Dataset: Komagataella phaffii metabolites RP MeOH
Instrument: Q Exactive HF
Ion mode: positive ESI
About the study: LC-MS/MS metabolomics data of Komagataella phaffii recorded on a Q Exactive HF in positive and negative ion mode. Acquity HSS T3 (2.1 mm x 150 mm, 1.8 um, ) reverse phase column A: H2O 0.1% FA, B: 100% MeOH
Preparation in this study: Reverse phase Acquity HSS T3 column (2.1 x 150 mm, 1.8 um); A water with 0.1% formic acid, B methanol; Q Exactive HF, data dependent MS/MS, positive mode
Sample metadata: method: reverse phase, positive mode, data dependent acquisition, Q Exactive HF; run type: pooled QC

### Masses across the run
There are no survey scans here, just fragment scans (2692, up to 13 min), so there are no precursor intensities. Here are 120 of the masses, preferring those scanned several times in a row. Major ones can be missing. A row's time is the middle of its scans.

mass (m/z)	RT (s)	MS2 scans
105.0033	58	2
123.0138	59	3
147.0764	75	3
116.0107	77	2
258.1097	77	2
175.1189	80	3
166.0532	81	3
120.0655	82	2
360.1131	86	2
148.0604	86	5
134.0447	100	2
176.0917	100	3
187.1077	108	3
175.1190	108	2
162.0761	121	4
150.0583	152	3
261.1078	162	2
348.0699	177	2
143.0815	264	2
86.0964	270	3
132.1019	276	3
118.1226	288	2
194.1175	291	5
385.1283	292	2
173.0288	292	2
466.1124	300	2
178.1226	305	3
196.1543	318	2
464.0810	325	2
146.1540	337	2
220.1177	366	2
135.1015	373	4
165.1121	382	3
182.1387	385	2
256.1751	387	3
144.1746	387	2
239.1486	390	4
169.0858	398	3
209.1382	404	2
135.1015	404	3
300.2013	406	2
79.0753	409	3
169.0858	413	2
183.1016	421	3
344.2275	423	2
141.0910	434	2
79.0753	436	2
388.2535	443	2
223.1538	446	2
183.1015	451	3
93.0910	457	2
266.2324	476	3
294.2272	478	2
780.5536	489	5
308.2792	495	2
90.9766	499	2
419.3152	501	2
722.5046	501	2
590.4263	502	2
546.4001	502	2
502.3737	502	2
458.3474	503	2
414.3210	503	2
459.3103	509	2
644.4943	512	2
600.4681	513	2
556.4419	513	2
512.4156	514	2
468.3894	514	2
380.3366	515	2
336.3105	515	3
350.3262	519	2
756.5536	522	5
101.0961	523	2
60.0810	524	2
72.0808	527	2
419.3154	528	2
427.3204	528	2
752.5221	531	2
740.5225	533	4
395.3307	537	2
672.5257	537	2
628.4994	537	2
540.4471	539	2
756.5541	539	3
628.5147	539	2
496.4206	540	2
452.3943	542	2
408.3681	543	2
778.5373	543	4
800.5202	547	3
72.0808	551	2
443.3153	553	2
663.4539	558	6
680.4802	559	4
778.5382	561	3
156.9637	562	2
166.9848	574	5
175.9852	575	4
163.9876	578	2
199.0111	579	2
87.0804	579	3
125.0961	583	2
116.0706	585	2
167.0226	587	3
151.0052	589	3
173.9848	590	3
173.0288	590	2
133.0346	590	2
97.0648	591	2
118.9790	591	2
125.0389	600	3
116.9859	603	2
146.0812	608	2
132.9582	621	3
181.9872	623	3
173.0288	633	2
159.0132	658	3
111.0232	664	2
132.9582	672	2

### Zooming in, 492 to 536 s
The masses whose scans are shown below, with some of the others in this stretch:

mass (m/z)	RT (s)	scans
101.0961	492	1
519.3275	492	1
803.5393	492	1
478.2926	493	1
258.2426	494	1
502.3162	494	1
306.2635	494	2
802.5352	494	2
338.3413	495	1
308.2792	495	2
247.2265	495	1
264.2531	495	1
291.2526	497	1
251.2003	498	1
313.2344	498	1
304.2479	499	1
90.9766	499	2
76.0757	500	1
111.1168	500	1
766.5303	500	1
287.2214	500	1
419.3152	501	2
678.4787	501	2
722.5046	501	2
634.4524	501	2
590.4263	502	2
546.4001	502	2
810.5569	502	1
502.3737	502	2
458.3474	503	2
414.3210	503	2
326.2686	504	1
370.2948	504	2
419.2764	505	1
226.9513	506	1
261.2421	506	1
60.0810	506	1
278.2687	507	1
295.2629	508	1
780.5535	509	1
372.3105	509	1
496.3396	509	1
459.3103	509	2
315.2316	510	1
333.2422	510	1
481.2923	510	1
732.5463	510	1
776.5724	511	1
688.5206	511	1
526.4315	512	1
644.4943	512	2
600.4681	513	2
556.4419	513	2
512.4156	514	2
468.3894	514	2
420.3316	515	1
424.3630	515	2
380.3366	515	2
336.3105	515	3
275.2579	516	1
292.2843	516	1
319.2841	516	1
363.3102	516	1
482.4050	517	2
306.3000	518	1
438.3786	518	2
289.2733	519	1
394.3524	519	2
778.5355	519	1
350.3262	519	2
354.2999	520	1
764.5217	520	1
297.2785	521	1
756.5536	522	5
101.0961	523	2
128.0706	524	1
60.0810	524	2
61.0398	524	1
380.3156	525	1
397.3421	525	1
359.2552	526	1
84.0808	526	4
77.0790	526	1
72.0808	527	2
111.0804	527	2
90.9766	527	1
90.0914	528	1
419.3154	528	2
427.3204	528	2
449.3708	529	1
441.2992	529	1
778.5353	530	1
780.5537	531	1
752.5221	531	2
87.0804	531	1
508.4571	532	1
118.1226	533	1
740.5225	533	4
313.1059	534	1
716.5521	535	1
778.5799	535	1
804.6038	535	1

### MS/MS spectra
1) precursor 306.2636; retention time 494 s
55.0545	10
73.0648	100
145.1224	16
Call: Best ion formula, uncertain: C16H36NO4+. (p = 0.66).
Candidates for C16H32O4 [M+NH4]+, with the chance of each:
  1,6,11,16-tetraoxacycloicosane, C1CCOCCCCOCCCCOCCCCOC1, p=18%
  something else, p=82%
Peak assignments:
  m/z 145.1224 C8H17O2+
  m/z 73.0648 C4H9O+
  m/z 55.0545 C4H7+

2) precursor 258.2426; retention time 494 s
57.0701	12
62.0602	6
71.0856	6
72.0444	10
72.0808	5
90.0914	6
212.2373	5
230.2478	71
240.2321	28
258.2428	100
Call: Ion C15H32NO2+, likely [M+H]+ of C15H31NO2; structure open. (p = 0.93). Class: Carboxylic acids and derivatives.
Candidates for C15H31NO2 [M+H]+, with the chance of each:
  CCCCCCCCCCCCN(C=O)CCO (in silico), p=20%
  something else, p=80%
Peak assignments:
  m/z 258.2428 C15H32NO2+ precursor
  m/z 240.2321 C15H30NO+
  m/z 230.2478 C14H32NO+
  m/z 212.2373 C14H30N+
  m/z 90.0914 C4H12NO+
  m/z 72.0808 C4H10N+
  m/z 72.0444 C3H6NO+
  m/z 71.0856 C5H11+
  m/z 62.0602 C2H8NO+
  m/z 57.0701 C4H9+

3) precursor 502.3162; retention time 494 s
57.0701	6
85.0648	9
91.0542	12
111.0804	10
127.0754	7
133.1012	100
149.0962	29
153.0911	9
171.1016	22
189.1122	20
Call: Level 3: C29H40O6 | [M+NH4]+ | c1cc(CCC)ccc1C1OC(CCC)C2OC(c3ccc(CCC)cc3)OC(C(O)CO)C2O1 or isomer. Class: Benzenoids / Benzene and substituted derivatives.
Peak assignments:
  m/z 189.1122 C9H17O4+
  m/z 171.1016 C9H15O3+
  m/z 153.0911 C9H13O2+
  m/z 149.0962 C10H13O+
  m/z 133.1012 C10H13+
  m/z 91.0542 C7H7+
  m/z 85.0648 C5H9O+

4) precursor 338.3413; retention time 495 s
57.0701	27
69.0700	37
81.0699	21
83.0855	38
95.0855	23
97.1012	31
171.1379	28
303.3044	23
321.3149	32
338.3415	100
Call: Lipid FA 22:1 amide (C22H43NO, [M+H]+), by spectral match. (fatty acid amide).
Peak assignments:
  m/z 338.3415 C22H44NO+ precursor
  m/z 321.3149 C22H41O+
  m/z 303.3044 C22H39+
  m/z 97.1012 C7H13+
  m/z 95.0855 C7H11+
  m/z 83.0855 C6H11+
  m/z 81.0699 C6H9+
  m/z 69.0700 C5H9+
  m/z 57.0701 C4H9+

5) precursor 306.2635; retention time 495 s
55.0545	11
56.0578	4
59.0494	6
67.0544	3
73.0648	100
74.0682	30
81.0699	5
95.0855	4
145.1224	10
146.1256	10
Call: Best ion formula, uncertain: C16H36NO4+. (p = 0.66).
Candidates for C16H32O4 [M+NH4]+, with the chance of each:
  1,6,11,16-tetraoxacycloicosane, C1CCOCCCCOCCCCOCCCCOC1, p=18%
  something else, p=82%
Peak assignments:
  m/z 145.1224 C8H17O2+
  m/z 95.0855 C7H11+
  m/z 81.0699 C6H9+
  m/z 73.0648 C4H9O+
  m/z 59.0494 C3H7O+
  m/z 55.0545 C4H7+

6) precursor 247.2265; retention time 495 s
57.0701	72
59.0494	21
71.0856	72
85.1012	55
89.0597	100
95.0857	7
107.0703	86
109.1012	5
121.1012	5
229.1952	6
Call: [M+H]+ of C14H30O3; a weak lead is 2-(2-decoxyethoxy)ethanol, CCCCCCCCCCOCCOCCO or something close to it. (p = 0.68). Class: Organooxygen compounds.
Peak assignments:
  m/z 121.1012 C9H13+
  m/z 109.1012 C8H13+
  m/z 107.0703 C4H11O3+
  m/z 95.0857 C7H11+
  m/z 85.1012 C6H13+
  m/z 71.0856 C5H11+
  m/z 59.0494 C3H7O+
  m/z 57.0701 C4H9+

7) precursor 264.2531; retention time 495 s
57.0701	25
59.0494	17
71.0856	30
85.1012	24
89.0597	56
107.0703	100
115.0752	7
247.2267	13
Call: Elutes with scan 6, and the two masses fit one molecule, C14H30O3, as [M+H]+ there and [M+NH4]+ here. The ion is then C14H34NO3+.
Candidates for C14H30O3 [M+NH4]+, with the chance of each:
  2-(2-decoxyethoxy)ethanol, CCCCCCCCCCOCCOCCO, p=24%
  2-[2-(8-methylnonoxy)ethoxy]ethanol, CC(C)CCCCCCCOCCOCCO, p=8%
  2-[2-(7-methylnonoxy)ethoxy]ethanol, CCC(C)CCCCCCOCCOCCO, p=4%
  something else, p=64%
Peak assignments:
  m/z 247.2267 C14H31O3+
  m/z 115.0752 C6H11O2+
  m/z 107.0703 C4H11O3+
  m/z 85.1012 C6H13+
  m/z 71.0856 C5H11+
  m/z 59.0494 C3H7O+
  m/z 57.0701 C4H9+

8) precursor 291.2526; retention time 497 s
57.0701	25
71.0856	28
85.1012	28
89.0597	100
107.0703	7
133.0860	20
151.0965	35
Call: [M+H]+ of C16H34O4; a weak lead is 2-[2-(2-decoxyethoxy)ethoxy]ethanol, CCCCCCCCCCOCCOCCOCCO or something close to it. (p = 0.54).
Peak assignments:
  m/z 151.0965 C6H15O4+
  m/z 107.0703 C4H11O3+
  m/z 85.1012 C6H13+
  m/z 71.0856 C5H11+
  m/z 57.0701 C4H9+

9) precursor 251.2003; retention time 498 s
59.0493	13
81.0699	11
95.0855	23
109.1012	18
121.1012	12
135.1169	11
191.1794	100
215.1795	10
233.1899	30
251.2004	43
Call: C16H26O2, seen as [M+H]+. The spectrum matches Sclareolide, CC1(C)CCCC2(C)C1CCC1(C)OC(=O)CC12 (MSI level 2).
Peak assignments:
  m/z 251.2004 C16H27O2+ precursor
  m/z 233.1899 C16H25O+
  m/z 215.1795 C16H23+
  m/z 191.1794 C14H23+
  m/z 135.1169 C10H15+
  m/z 121.1012 C9H13+
  m/z 109.1012 C8H13+
  m/z 95.0855 C7H11+
  m/z 81.0699 C6H9+

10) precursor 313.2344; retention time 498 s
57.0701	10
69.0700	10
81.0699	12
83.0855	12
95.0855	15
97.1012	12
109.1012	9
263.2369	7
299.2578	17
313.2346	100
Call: Comes out with scan 8, and the two masses fit one molecule, C16H34O4, as [M+H]+ there and [M+Na]+ here. That would make the ion C16H34NaO4+.
Peak assignments:
  m/z 313.2346 C16H34NaO4+ precursor
  m/z 109.1012 C8H13+
  m/z 97.1012 C7H13+
  m/z 95.0855 C7H11+
  m/z 83.0855 C6H11+
  m/z 81.0699 C6H9+
  m/z 69.0700 C5H9+
  m/z 57.0701 C4H9+

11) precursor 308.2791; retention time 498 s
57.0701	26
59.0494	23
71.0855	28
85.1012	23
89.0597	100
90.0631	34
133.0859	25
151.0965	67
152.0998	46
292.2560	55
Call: Appears at about the same time as scan 8, and together they fit one molecule, C16H34O4, as [M+H]+ there and [M+NH4]+ here. [M+NH4]+ of C16H34O4; a weak lead is 2-[2-(2-decoxyethoxy)ethoxy]ethanol, CCCCCCCCCCOCCOCCOCCO or something close to it. (p = 0.54).
Peak assignments:
  m/z 151.0965 C6H15O4+
  m/z 85.1012 C6H13+
  m/z 71.0855 C5H11+
  m/z 59.0494 C3H7O+
  m/z 57.0701 C4H9+

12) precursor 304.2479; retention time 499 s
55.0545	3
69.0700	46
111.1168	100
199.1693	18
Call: Ion formula C16H34NO4+; adduct and structure open. (p = 1.00). Class: Carboxylic acids and derivatives.
Peak assignments:
  m/z 199.1693 C12H23O2+
  m/z 111.1168 C8H15+
  m/z 69.0700 C5H9+

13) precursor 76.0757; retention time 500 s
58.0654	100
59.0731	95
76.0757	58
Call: [M+H]+ of C3H9NO; best candidate, uncertain: Trimethylamine N-oxide, C[N+](C)(C)[O-]. (p = 0.55). Class: Organonitrogen compounds.
Candidates for C3H9NO [M+H]+, with the chance of each:
  Trimethylamine N-oxide, C[N+](C)(C)[O-], p=55%
  something else, p=45%
Peak assignments:
  m/z 76.0757 C3H10NO+ precursor
  m/z 58.0654 C3H8N+

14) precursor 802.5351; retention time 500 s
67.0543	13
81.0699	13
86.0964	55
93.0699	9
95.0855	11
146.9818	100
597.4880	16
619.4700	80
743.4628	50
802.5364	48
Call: [M+Na]+ of PC 36:5, C44H78NO8P. (p = 0.94).
Peak assignments:
  m/z 802.5364 C44H78NNaO8P+ precursor
  m/z 743.4628 C41H69NaO8P+
  m/z 597.4880 C39H65O4+
  m/z 146.9818 C2H5NaO4P+
  m/z 95.0855 C7H11+
  m/z 93.0699 C7H9+
  m/z 86.0964 C5H12N+
  m/z 81.0699 C6H9+
  m/z 67.0543 C5H7+

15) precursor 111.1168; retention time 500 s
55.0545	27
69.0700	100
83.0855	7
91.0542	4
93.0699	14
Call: Ion formula C8H15+; adduct and structure open. Possibly formed in the source. (p = 1.00).
Peak assignments:
  m/z 83.0855 C6H11+
  m/z 69.0700 C5H9+
  m/z 55.0545 C4H7+

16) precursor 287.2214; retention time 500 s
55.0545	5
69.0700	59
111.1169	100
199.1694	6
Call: C16H30O4, seen as [M+H]+; assigned to 2,2,4-Trimethyl-1,3-pentadienol diisobutyrate, CC(C)C(=O)OCC(C)(C)C(OC(=O)C(C)C)C(C)C. (p = 0.93).
Candidates for C16H30O4 [M+H]+, with the chance of each:
  2,2,4-Trimethyl-1,3-pentadienol diisobutyrate, CC(C)C(=O)OCC(C)(C)C(OC(=O)C(C)C)C(C)C, p=93%
  something else, p=7%
Peak assignments:
  m/z 199.1694 C12H23O2+
  m/z 111.1169 C8H15+
  m/z 69.0700 C5H9+
  m/z 55.0545 C4H7+

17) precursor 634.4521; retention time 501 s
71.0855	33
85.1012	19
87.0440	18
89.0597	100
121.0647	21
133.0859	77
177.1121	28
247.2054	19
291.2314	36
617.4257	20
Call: [M+NH4]+ of Nonoxynol-9 (C33H60O10); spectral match. CCCCCCCCCc1ccc(OCCOCCOCCOCCOCCOCCOCCOCCOCCO)cc1. Compound class: Phenol ethers.
Peak assignments:
  m/z 617.4257 C33H61O10+
  m/z 291.2314 C19H31O2+ from *CCOCCOc1ccc(CCCCCCCCC)cc1
  m/z 247.2054 C17H27O+ from *CCOc1ccc(CCCCCCCCC)cc1
  m/z 177.1121 C8H17O4+ from *CCOCCOCCOCCO
  m/z 133.0859 C6H13O3+ from *CCOCCOCCO
  m/z 121.0647 C8H9O+
  m/z 89.0597 C4H9O2+ from *CCOCCO
  m/z 87.0440 C4H7O2+
  m/z 85.1012 C6H13+ from *CCCCCC
  m/z 71.0855 C5H11+ from *CCCCC

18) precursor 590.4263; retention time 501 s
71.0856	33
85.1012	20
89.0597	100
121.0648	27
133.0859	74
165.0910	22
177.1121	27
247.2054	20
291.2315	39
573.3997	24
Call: [M+NH4]+ of C31H56O9; a weak lead is CCCCCCCCCc1ccc(OCCOCCOCCOCCOCCOCCOCCOCCO)cc1 or something close to it. (p = 0.52). Class: Phenol ethers.
Candidates for C31H56O9 [M+NH4]+, with the chance of each:
  CCCCCCCCCc1ccc(OCCOCCOCCOCCOCCOCCOCCOCCO)cc1, p=30%
  CCCCCCC(C)(C)c1ccc(OCCOCCOCCOCCOCCOCCOCCOCCO)cc1, p=20%
  something else, p=50%
Peak assignments:
  m/z 573.3997 C31H57O9+
  m/z 291.2315 C19H31O2+
  m/z 247.2054 C17H27O+
  m/z 165.0910 C10H13O2+
  m/z 121.0648 C8H9O+
  m/z 85.1012 C6H13+
  m/z 71.0856 C5H11+

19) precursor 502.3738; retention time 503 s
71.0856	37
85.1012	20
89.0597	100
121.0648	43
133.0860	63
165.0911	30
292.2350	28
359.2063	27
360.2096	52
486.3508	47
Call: Ion C27H52NO7+, likely [M+NH4]+ of C27H48O7; structure open. (p = 0.99).
Candidates for C27H48O7 [M+NH4]+, with the chance of each:
  CCCCCCC(C)(C)c1ccc(OCCOCCOCCOCCOCCOCCO)cc1, p=8%
  CCCCCCCCCc1ccc(OCCOCCOCCOCCOCCOCCO)cc1, p=6%
  something else, p=86%
Peak assignments:
  m/z 359.2063 C18H31O7+
  m/z 165.0911 C10H13O2+
  m/z 121.0648 C8H9O+
  m/z 85.1012 C6H13+
  m/z 71.0856 C5H11+

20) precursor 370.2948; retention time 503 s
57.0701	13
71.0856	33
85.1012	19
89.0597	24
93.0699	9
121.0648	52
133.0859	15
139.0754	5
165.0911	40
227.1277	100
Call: Ion C21H40NO4+, likely [M+NH4]+ of C21H36O4; structure open. (p = 0.98). Class: Phenol ethers.
Candidates for C21H36O4 [M+NH4]+, with the chance of each:
  CCCCCCC(C)(C)c1ccc(OCCOCCOCCO)cc1, p=29%
  something else, p=71%
Peak assignments:
  m/z 227.1277 C12H19O4+
  m/z 165.0911 C10H13O2+
  m/z 139.0754 C8H11O2+
  m/z 121.0648 C8H9O+
  m/z 93.0699 C7H9+
  m/z 85.1012 C6H13+
  m/z 71.0856 C5H11+
  m/z 57.0701 C4H9+

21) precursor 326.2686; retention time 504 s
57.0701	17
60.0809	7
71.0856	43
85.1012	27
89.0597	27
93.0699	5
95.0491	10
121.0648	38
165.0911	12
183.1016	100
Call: Ion formula C19H36NO3+; adduct and structure open. (p = 1.00).
Peak assignments:
  m/z 183.1016 C10H15O3+
  m/z 165.0911 C10H13O2+
  m/z 121.0648 C8H9O+
  m/z 95.0491 C6H7O+
  m/z 93.0699 C7H9+
  m/z 85.1012 C6H13+
  m/z 71.0856 C5H11+
  m/z 57.0701 C4H9+

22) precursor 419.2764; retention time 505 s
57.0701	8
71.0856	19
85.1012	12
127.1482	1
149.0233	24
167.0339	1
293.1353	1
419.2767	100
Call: Ion C23H40NaO5+, likely [M+Na]+ of C23H40O5; structure open. This ion alone may not settle the call. (p = 0.93).
Peak assignments:
  m/z 419.2767 C23H40NaO5+ precursor
  m/z 293.1353 C14H22NaO5+
  m/z 167.0339 C8H7O4+
  m/z 149.0233 C8H5O3+
  m/z 127.1482 C9H19+
  m/z 85.1012 C6H13+
  m/z 71.0856 C5H11+
  m/z 57.0701 C4H9+

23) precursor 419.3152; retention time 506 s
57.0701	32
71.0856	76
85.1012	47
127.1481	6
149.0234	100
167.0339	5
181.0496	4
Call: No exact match. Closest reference: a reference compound, CC(CC(=O)OCC=CCO)C1CCC2C3CCC4CC(O)CCC4(C)C3CCC12C ([M+H]+ 433.3312), shifted by -14.0157 (-CH2). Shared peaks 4, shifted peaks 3. Likely C26H42O4, observed as [M+H]+. Reads as one CH2 fewer (demethylated form or lower homolog). The link is tentative.
Peak assignments:
  m/z 167.0339 C8H7O4+
  m/z 149.0234 C8H5O3+
  m/z 127.1481 C9H19+
  m/z 85.1012 C6H13+
  m/z 71.0856 C5H11+
  m/z 57.0701 C4H9+

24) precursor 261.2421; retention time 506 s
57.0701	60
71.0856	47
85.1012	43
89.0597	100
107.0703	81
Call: [M+H]+ of C15H32O3; probably 2-(2-undecoxyethoxy)ethanol, CCCCCCCCCCCOCCOCCO or a near isomer. (p = 0.74).
Peak assignments:
  m/z 107.0703 C4H11O3+
  m/z 85.1012 C6H13+
  m/z 71.0856 C5H11+
  m/z 57.0701 C4H9+

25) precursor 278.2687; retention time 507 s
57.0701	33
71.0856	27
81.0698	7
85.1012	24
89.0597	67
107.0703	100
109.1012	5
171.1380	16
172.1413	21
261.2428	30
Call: Elutes with scan 24, and the two masses fit one molecule, C15H32O3, as [M+H]+ there and [M+NH4]+ here. That would make the ion C15H36NO3+.
Candidates for C15H32O3 [M+NH4]+, with the chance of each:
  2-(2-undecoxyethoxy)ethanol, CCCCCCCCCCCOCCOCCO, p=40%
  2-[2-(9-methyldecoxy)ethoxy]ethanol, CC(C)CCCCCCCCOCCOCCO, p=5%
  something else, p=55%
Peak assignments:
  m/z 261.2428 C15H33O3+
  m/z 109.1012 C8H13+
  m/z 107.0703 C4H11O3+
  m/z 85.1012 C6H13+
  m/z 81.0698 C6H9+
  m/z 71.0856 C5H11+
  m/z 57.0701 C4H9+

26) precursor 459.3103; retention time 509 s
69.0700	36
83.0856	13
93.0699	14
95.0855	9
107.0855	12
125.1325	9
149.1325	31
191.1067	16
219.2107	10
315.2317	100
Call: Ion formula C28H43O5+; adduct and structure open. (p = 0.98). Class: Prenol lipids.
Peak assignments:
  m/z 315.2317 C21H31O2+
  m/z 219.2107 C16H27+
  m/z 191.1067 C12H15O2+
  m/z 149.1325 C11H17+
  m/z 125.1325 C9H17+
  m/z 107.0855 C8H11+
  m/z 95.0855 C7H11+
  m/z 93.0699 C7H9+
  m/z 83.0856 C6H11+
  m/z 69.0700 C5H9+

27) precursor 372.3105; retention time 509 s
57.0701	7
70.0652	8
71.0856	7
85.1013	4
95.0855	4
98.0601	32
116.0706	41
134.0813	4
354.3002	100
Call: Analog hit: 3-hydroxyhexadecanoyl proline | CCCCCCCCCCCCCC(O)CC(=O)N1CCCC1C(=O)O | [M+H]+ | delta +2.0157 | +H2. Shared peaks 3, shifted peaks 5. That gives C21H41NO4 ([M+H]+). The link is tentative.
Peak assignments:
  m/z 354.3002 C21H40NO3+
  m/z 116.0706 C5H10NO2+
  m/z 95.0855 C7H11+
  m/z 85.1013 C6H13+
  m/z 71.0856 C5H11+
  m/z 70.0652 C4H8N+
  m/z 57.0701 C4H9+

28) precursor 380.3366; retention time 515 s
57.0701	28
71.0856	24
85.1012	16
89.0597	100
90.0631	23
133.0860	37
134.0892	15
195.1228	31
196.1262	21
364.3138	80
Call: [M+NH4]+ of C20H42O5; probably 3,6,9,12-Tetraoxatetracosan-1-ol, CCCCCCCCCCCCOCCOCCOCCOCCO or a near isomer. (p = 0.76).
Peak assignments:
  m/z 195.1228 C8H19O5+
  m/z 85.1012 C6H13+
  m/z 71.0856 C5H11+
  m/z 57.0701 C4H9+

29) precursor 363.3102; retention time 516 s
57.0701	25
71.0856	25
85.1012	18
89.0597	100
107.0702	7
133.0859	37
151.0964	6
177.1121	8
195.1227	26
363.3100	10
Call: Elutes with scan 28, and together they fit one molecule, C20H42O5, as [M+NH4]+ there and [M+H]+ here. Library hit: 3,6,9,12-Tetraoxatetracosan-1-ol; C20H42O5; [M+H]+; CCCCCCCCCCCCOCCOCCOCCOCCO. Chain isomers are possible.
Peak assignments:
  m/z 363.3100 C20H43O5+ precursor
  m/z 195.1227 C8H19O5+
  m/z 151.0964 C6H15O4+
  m/z 107.0702 C4H11O3+
  m/z 85.1012 C6H13+
  m/z 71.0856 C5H11+
  m/z 57.0701 C4H9+

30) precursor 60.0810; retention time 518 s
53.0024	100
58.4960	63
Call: Ion formula C3H10N+; adduct and structure open. Possibly formed in the source. Some main peaks are unassigned, so the spectrum may be mixed.

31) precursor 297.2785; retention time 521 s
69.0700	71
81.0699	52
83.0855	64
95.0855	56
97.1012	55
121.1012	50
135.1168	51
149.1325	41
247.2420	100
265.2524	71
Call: A weak lead: FA 18:1 methyl ester, C19H36O2, [M+H]+. (p = 0.65).
Peak assignments:
  m/z 265.2524 C18H33O+
  m/z 247.2420 C18H31+
  m/z 149.1325 C11H17+
  m/z 135.1168 C10H15+
  m/z 121.1012 C9H13+
  m/z 97.1012 C7H13+
  m/z 95.0855 C7H11+
  m/z 83.0855 C6H11+
  m/z 81.0699 C6H9+
  m/z 69.0700 C5H9+

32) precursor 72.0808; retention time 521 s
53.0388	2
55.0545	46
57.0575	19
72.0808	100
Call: Ion C4H10N+, likely [M+H]+ of C4H9N; structure open. (p = 0.92).
Candidates, with the chance of each:
  Pyrrolidine, C1CCNC1 as [M+H]+, p=41%
  1-amino-2-methylpropan-2-ol, CC(C)(O)CN as [M+H-H2O]+, p=5%
  something else, p=54%
Peak assignments:
  m/z 72.0808 C4H10N+ precursor
  m/z 55.0545 C4H7+

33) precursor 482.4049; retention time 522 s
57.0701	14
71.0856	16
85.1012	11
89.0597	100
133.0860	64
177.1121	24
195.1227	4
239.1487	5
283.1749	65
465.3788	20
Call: Ion C25H56NO7+, likely [M+NH4]+ of C25H52O7; structure open. (p = 0.90). Class: Organooxygen compounds.
Candidates for C25H52O7 [M+NH4]+, with the chance of each:
  CCCCCCCCCCCCCOCCOCCOCCOCCOCCOCCO, p=28%
  CCCCCCCCCCCC(C)OCCOCCOCCOCCOCCOCCO (in silico), p=6%
  something else, p=66%
Peak assignments:
  m/z 465.3788 C25H53O7+
  m/z 283.1749 C12H27O7+
  m/z 239.1487 C10H23O6+
  m/z 195.1227 C8H19O5+
  m/z 85.1012 C6H13+
  m/z 71.0856 C5H11+
  m/z 57.0701 C4H9+

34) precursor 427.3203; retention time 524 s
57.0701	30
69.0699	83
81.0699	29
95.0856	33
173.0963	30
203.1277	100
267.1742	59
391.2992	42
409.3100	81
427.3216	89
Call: Best ion formula, uncertain: C28H43O3+. (p = 0.86).
Peak assignments:
  m/z 427.3216 C28H43O3+ precursor
  m/z 409.3100 C28H41O2+
  m/z 391.2992 C28H39O+
  m/z 267.1742 C19H23O+
  m/z 173.0963 C12H13O+
  m/z 95.0856 C7H11+
  m/z 81.0699 C6H9+
  m/z 69.0699 C5H9+
  m/z 57.0701 C4H9+

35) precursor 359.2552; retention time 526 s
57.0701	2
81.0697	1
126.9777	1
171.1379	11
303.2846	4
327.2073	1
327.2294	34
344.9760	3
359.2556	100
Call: Best ion formula, uncertain: C21H36NaO3+. (p = 0.72).
Peak assignments:
  m/z 359.2556 C21H36NaO3+ precursor
  m/z 327.2294 C20H32NaO2+
  m/z 171.1379 C10H19O2+
  m/z 57.0701 C4H9+

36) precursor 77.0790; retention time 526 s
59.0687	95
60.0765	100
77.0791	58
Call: Ion formula C3H10NO+; adduct and structure open. The selected precursor is its M+1 isotope peak.

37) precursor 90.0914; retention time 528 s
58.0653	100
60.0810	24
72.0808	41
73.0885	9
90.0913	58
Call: Ion C4H12NO+, likely [M+H]+ of C4H11NO; structure open. (p = 0.97).
Candidates for C4H11NO [M+H]+, with the chance of each:
  Diethylhydroxylamine, CCN(O)CC, p=23%
  something else, p=77%
Peak assignments:
  m/z 90.0913 C4H12NO+ precursor
  m/z 72.0808 C4H10N+
  m/z 60.0810 C3H10N+
  m/z 58.0653 C3H8N+

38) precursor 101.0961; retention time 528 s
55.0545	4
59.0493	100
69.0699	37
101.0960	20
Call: Ion C6H13O+, likely [M+H]+ of C6H12O; structure open. (p = 0.86).
Peak assignments:
  m/z 101.0960 C6H13O+ precursor
  m/z 69.0699 C5H9+
  m/z 59.0493 C3H7O+

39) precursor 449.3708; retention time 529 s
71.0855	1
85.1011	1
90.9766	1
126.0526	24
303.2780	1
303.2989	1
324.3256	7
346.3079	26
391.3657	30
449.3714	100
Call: [M+Na]+ of C25H50N2O3; a weak lead is carboxymethyl-dimethyl-[3-(octadecanoylamino)propyl]azanium, CCCCCCCCCCCCCCCCCC(=O)NCCC[N+](C)(C)CC(=O)[O-] or something close to it. (p = 0.58).
Peak assignments:
  m/z 449.3714 C25H50N2NaO3+ precursor
  m/z 391.3657 C23H48N2NaO+
  m/z 346.3079 C21H41NNaO+
  m/z 324.3256 C21H42NO+
  m/z 126.0526 C4H9NNaO2+
  m/z 71.0855 C5H11+

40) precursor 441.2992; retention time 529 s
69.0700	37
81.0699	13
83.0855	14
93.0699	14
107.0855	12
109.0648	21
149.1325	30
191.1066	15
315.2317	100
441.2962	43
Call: Ion C28H41O4+, likely [M+H]+ of C28H40O4; structure open. (p = 0.85).
Candidates for C28H40O4 [M+H]+, with the chance of each:
  Jiangxienone, CC(C)C(C)C=CC(C)C1CCC2C(=CC(=O)OC3(C)CCC=CC3=O)C(=O)CCC21C, p=17%
  something else, p=83%
Peak assignments:
  m/z 441.2962 C28H41O4+ precursor
  m/z 315.2317 C21H31O2+
  m/z 191.1066 C12H15O2+
  m/z 149.1325 C11H17+
  m/z 109.0648 C7H9O+
  m/z 107.0855 C8H11+
  m/z 93.0699 C7H9+
  m/z 83.0855 C6H11+
  m/z 81.0699 C6H9+
  m/z 69.0700 C5H9+

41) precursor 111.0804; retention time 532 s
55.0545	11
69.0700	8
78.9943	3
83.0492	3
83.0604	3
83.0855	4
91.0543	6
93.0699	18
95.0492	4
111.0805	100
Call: Ion C7H11O+, likely [M+H]+ of C7H10O; structure open. (p = 0.85).
Peak assignments:
  m/z 111.0805 C7H11O+ precursor
  m/z 95.0492 C6H7O+
  m/z 93.0699 C7H9+
  m/z 83.0855 C6H11+
  m/z 83.0492 C5H7O+
  m/z 69.0700 C5H9+
  m/z 55.0545 C4H7+

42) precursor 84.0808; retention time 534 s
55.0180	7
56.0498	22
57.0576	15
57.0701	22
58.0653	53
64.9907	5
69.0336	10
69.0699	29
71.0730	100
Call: Ion formula C5H10N+; adduct and structure open. (p = 1.00).
Peak assignments:
  m/z 58.0653 C3H8N+
  m/z 57.0701 C4H9+
  m/z 56.0498 C3H6N+

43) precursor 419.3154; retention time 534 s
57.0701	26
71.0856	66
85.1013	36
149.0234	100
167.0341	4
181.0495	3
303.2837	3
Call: Formula only (level 4): C26H42O4, [M+H]+.
Peak assignments:
  m/z 167.0341 C8H7O4+
  m/z 149.0234 C8H5O3+
  m/z 85.1013 C6H13+
  m/z 71.0856 C5H11+
  m/z 57.0701 C4H9+

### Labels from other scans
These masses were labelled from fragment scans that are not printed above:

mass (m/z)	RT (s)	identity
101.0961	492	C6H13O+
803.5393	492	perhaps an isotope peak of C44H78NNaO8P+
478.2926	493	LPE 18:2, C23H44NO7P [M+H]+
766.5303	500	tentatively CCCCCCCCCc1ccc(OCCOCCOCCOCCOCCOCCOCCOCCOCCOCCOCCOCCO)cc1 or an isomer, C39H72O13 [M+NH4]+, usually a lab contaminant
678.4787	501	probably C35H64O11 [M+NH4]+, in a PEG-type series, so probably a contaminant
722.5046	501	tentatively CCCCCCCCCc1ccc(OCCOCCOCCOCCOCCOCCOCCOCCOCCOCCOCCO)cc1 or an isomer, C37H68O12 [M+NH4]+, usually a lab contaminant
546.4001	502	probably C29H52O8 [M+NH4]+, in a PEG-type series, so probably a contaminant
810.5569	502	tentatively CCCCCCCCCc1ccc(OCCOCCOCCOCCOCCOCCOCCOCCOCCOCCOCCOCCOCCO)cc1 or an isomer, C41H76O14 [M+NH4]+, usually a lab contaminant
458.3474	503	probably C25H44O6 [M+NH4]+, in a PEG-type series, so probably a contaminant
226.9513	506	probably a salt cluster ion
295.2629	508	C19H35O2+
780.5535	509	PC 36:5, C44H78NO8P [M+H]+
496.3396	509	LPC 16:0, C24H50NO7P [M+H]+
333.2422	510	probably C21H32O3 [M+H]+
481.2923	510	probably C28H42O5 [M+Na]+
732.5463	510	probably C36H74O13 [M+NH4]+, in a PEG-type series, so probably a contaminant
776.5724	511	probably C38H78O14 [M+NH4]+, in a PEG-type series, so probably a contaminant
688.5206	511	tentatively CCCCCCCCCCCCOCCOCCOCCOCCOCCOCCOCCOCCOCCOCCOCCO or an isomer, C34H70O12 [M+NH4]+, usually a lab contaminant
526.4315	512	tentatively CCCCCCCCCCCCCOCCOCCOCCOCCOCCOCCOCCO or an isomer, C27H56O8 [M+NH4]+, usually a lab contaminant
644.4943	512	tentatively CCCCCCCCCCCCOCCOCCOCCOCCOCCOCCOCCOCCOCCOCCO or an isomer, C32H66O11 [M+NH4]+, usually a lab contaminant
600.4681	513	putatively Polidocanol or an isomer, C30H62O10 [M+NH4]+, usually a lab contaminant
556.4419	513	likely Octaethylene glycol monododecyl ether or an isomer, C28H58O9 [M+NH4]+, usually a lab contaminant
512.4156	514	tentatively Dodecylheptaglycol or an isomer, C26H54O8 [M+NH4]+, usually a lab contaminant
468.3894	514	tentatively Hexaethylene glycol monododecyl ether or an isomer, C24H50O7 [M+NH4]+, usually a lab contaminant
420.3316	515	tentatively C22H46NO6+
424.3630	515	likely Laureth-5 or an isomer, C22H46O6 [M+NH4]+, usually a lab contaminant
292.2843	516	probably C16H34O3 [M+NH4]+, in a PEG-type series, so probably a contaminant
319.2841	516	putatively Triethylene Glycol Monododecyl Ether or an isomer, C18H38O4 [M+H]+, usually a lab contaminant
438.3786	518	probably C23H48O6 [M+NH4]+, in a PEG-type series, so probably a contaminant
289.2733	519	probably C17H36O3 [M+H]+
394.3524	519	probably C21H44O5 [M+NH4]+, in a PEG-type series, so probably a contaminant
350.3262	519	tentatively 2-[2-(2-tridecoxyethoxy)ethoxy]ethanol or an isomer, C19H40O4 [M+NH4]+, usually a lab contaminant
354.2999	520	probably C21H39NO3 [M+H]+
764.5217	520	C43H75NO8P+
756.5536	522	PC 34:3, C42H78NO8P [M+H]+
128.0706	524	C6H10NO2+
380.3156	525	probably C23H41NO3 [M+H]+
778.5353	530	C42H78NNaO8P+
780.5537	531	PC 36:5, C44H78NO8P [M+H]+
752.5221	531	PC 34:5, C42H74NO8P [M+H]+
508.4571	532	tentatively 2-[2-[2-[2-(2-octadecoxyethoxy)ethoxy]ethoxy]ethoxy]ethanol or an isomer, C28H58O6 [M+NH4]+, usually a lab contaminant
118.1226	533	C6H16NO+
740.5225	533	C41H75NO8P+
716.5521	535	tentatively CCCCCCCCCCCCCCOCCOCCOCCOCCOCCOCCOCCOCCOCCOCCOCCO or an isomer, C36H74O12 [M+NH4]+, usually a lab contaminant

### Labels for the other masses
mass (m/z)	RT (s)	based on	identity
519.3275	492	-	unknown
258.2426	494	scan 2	probably C15H31NO2 [M+H]+
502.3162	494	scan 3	tentatively CCCc1ccc(C2OC(C(O)CO)C3OC(c4ccc(CCC)cc4)OC(CCC)C3O2)cc1 or an isomer, C29H40O6 [M+NH4]+
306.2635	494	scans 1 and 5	tentatively C16H36NO4+
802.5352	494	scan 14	PC 36:5, C44H78NO8P [M+Na]+
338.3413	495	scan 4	putatively FA 22:1 amide, C22H43NO [M+H]+, usually a lab contaminant
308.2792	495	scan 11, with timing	probably [M+NH4]+ of the molecule that gives 291.2526 (tentatively 2-[2-(2-decoxyethoxy)ethoxy]ethanol or an isomer), usually a lab contaminant
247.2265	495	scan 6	tentatively 2-(2-decoxyethoxy)ethanol or an isomer, C14H30O3 [M+H]+, usually a lab contaminant
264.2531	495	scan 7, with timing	probably [M+NH4]+ of the molecule that gives 247.2265 (tentatively 2-(2-decoxyethoxy)ethanol or an isomer), usually a lab contaminant
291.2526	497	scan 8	tentatively 2-[2-(2-decoxyethoxy)ethoxy]ethanol or an isomer, C16H34O4 [M+H]+, usually a lab contaminant
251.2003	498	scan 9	putatively Sclareolide, C16H26O2 [M+H]+
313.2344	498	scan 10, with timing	probably [M+Na]+ of the molecule that gives 291.2526 (tentatively 2-[2-(2-decoxyethoxy)ethoxy]ethanol or an isomer), usually a lab contaminant
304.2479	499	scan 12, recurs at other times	C16H34NO4+ (perhaps background, or a peak's tail)
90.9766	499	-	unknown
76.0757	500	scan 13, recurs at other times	tentatively Trimethylamine N-oxide, C3H9NO [M+H]+ (perhaps background, or a peak's tail)
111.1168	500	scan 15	C8H15+
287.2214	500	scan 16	2,2,4-Trimethyl-1,3-pentadienol diisobutyrate, C16H30O4 [M+H]+, usually a lab contaminant
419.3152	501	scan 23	probably C26H42O4 [M+H]+
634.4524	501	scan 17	putatively Nonoxynol-9, C33H60O10 [M+NH4]+, usually a lab contaminant
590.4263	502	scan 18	tentatively CCCCCCCCCc1ccc(OCCOCCOCCOCCOCCOCCOCCOCCO)cc1 or an isomer, C31H56O9 [M+NH4]+, usually a lab contaminant
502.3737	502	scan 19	probably C27H48O7 [M+NH4]+, in a PEG-type series, so probably a contaminant
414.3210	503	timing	probably [M+NH4]+ of the molecule that gives 419.2764 (C23H40O5)
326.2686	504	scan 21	C19H36NO3+, in a PEG-type series, so probably a contaminant
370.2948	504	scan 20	probably C21H36O4 [M+NH4]+, in a PEG-type series, so probably a contaminant
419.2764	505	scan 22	probably C23H40O5 [M+Na]+
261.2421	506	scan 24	likely 2-(2-undecoxyethoxy)ethanol or an isomer, C15H32O3 [M+H]+, usually a lab contaminant
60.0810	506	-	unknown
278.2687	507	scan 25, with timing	probably [M+NH4]+ of the molecule that gives 261.2421 (likely 2-(2-undecoxyethoxy)ethanol or an isomer), usually a lab contaminant
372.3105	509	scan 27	probably C21H41NO4 [M+H]+
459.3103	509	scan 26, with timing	probably [M+H]+ of the molecule that gives 481.2923 (C28H42O5)
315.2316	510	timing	probably [M+H-H2O]+ of the molecule that gives 333.2422 (C21H32O3)
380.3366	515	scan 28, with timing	probably [M+NH4]+ of the molecule that gives 363.3102 (putatively 3,6,9,12-Tetraoxatetracosan-1-ol or an isomer), usually a lab contaminant
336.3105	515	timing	probably [M+NH4]+ of the molecule that gives 319.2841 (putatively Triethylene Glycol Monododecyl Ether or an isomer), usually a lab contaminant
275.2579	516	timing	probably [M+H]+ of the molecule that gives 292.2843 (C16H34O3), in a PEG-type series, so probably a contaminant
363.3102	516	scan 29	putatively 3,6,9,12-Tetraoxatetracosan-1-ol or an isomer, C20H42O5 [M+H]+, usually a lab contaminant
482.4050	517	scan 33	probably C25H52O7 [M+NH4]+, in a PEG-type series, so probably a contaminant
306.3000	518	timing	probably [M+NH4]+ of the molecule that gives 289.2733 (C17H36O3)
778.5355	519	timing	probably [M+Na]+ of the molecule that gives 756.5536 (PC 34:3)
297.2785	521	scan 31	tentatively FA 18:1 methyl ester, C19H36O2 [M+H]+
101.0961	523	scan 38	probably C6H12O [M+H]+
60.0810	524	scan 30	probably C3H10N+ (the spectrum may be mixed)
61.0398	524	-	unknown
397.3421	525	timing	probably [M+NH4]+ of the molecule that gives 380.3156 (C23H41NO3)
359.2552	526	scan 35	tentatively C21H36NaO3+
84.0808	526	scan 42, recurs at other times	C5H10N+ (perhaps background, or a peak's tail)
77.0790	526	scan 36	perhaps an isotope peak of C3H10NO+
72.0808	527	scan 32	probably C4H9N [M+H]+
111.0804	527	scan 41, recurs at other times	probably C7H10O [M+H]+ (perhaps background, or a peak's tail)
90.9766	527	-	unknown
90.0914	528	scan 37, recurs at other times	probably C4H11NO [M+H]+ (perhaps background, or a peak's tail)
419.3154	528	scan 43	probably C26H42O4 [M+H]+
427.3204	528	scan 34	tentatively C28H43O3+
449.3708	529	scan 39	tentatively carboxymethyl-dimethyl-[3-(octadecanoylamino)propyl]azanium or an isomer, C25H50N2O3 [M+Na]+, usually a lab contaminant
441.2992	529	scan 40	probably C28H40O4 [M+H]+
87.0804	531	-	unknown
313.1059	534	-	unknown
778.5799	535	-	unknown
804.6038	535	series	probably a PEG-type polymer or detergent, in a series with steps of C2H4O

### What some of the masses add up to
- At 495 s, 2 masses probably come from one molecule, tentatively 2-(2-decoxyethoxy)ethanol or an isomer (C14H30O3), usually a lab contaminant: 247.2265 [M+H]+ and 264.2531 [M+NH4]+.
- At 497 s, 3 masses probably come from one molecule, tentatively 2-[2-(2-decoxyethoxy)ethoxy]ethanol or an isomer (C16H34O4), usually a lab contaminant: 291.2526 [M+H]+, 313.2344 [M+Na]+ and 308.2792 [M+NH4]+.
- At 505 s, 2 masses probably come from one molecule, C23H40O5: 419.2764 [M+Na]+ and 414.3210 [M+NH4]+.
- At 506 s, 2 masses probably come from one molecule, likely 2-(2-undecoxyethoxy)ethanol or an isomer (C15H32O3), usually a lab contaminant: 261.2421 [M+H]+ and 278.2687 [M+NH4]+.
- At 510 s, 2 masses probably come from one molecule, C21H32O3: 333.2422 [M+H]+ and 315.2316 [M+H-H2O]+.
- At 510 s, 2 masses probably come from one molecule, C28H42O5: 481.2923 [M+Na]+ and 459.3103 [M+H]+.
- At 516 s, 2 masses probably come from one molecule, C16H34O3, in a PEG-type series, so probably a contaminant: 292.2843 [M+NH4]+ and 275.2579 [M+H]+.
- At 516 s, 2 masses probably come from one molecule, putatively Triethylene Glycol Monododecyl Ether or an isomer (C18H38O4), usually a lab contaminant: 319.2841 [M+H]+ and 336.3105 [M+NH4]+.
- At 516 s, 2 masses probably come from one molecule, putatively 3,6,9,12-Tetraoxatetracosan-1-ol or an isomer (C20H42O5), usually a lab contaminant: 363.3102 [M+H]+ and 380.3366 [M+NH4]+.
- At 519 s, 2 masses probably come from one molecule, C17H36O3: 289.2733 [M+H]+ and 306.3000 [M+NH4]+.
- At 522 s, 2 masses probably come from one molecule, PC 34:3 (C42H78NO8P): 756.5536 [M+H]+ and 778.5355 [M+Na]+.
- At 525 s, 2 masses probably come from one molecule, C23H41NO3: 380.3156 [M+H]+ and 397.3421 [M+NH4]+.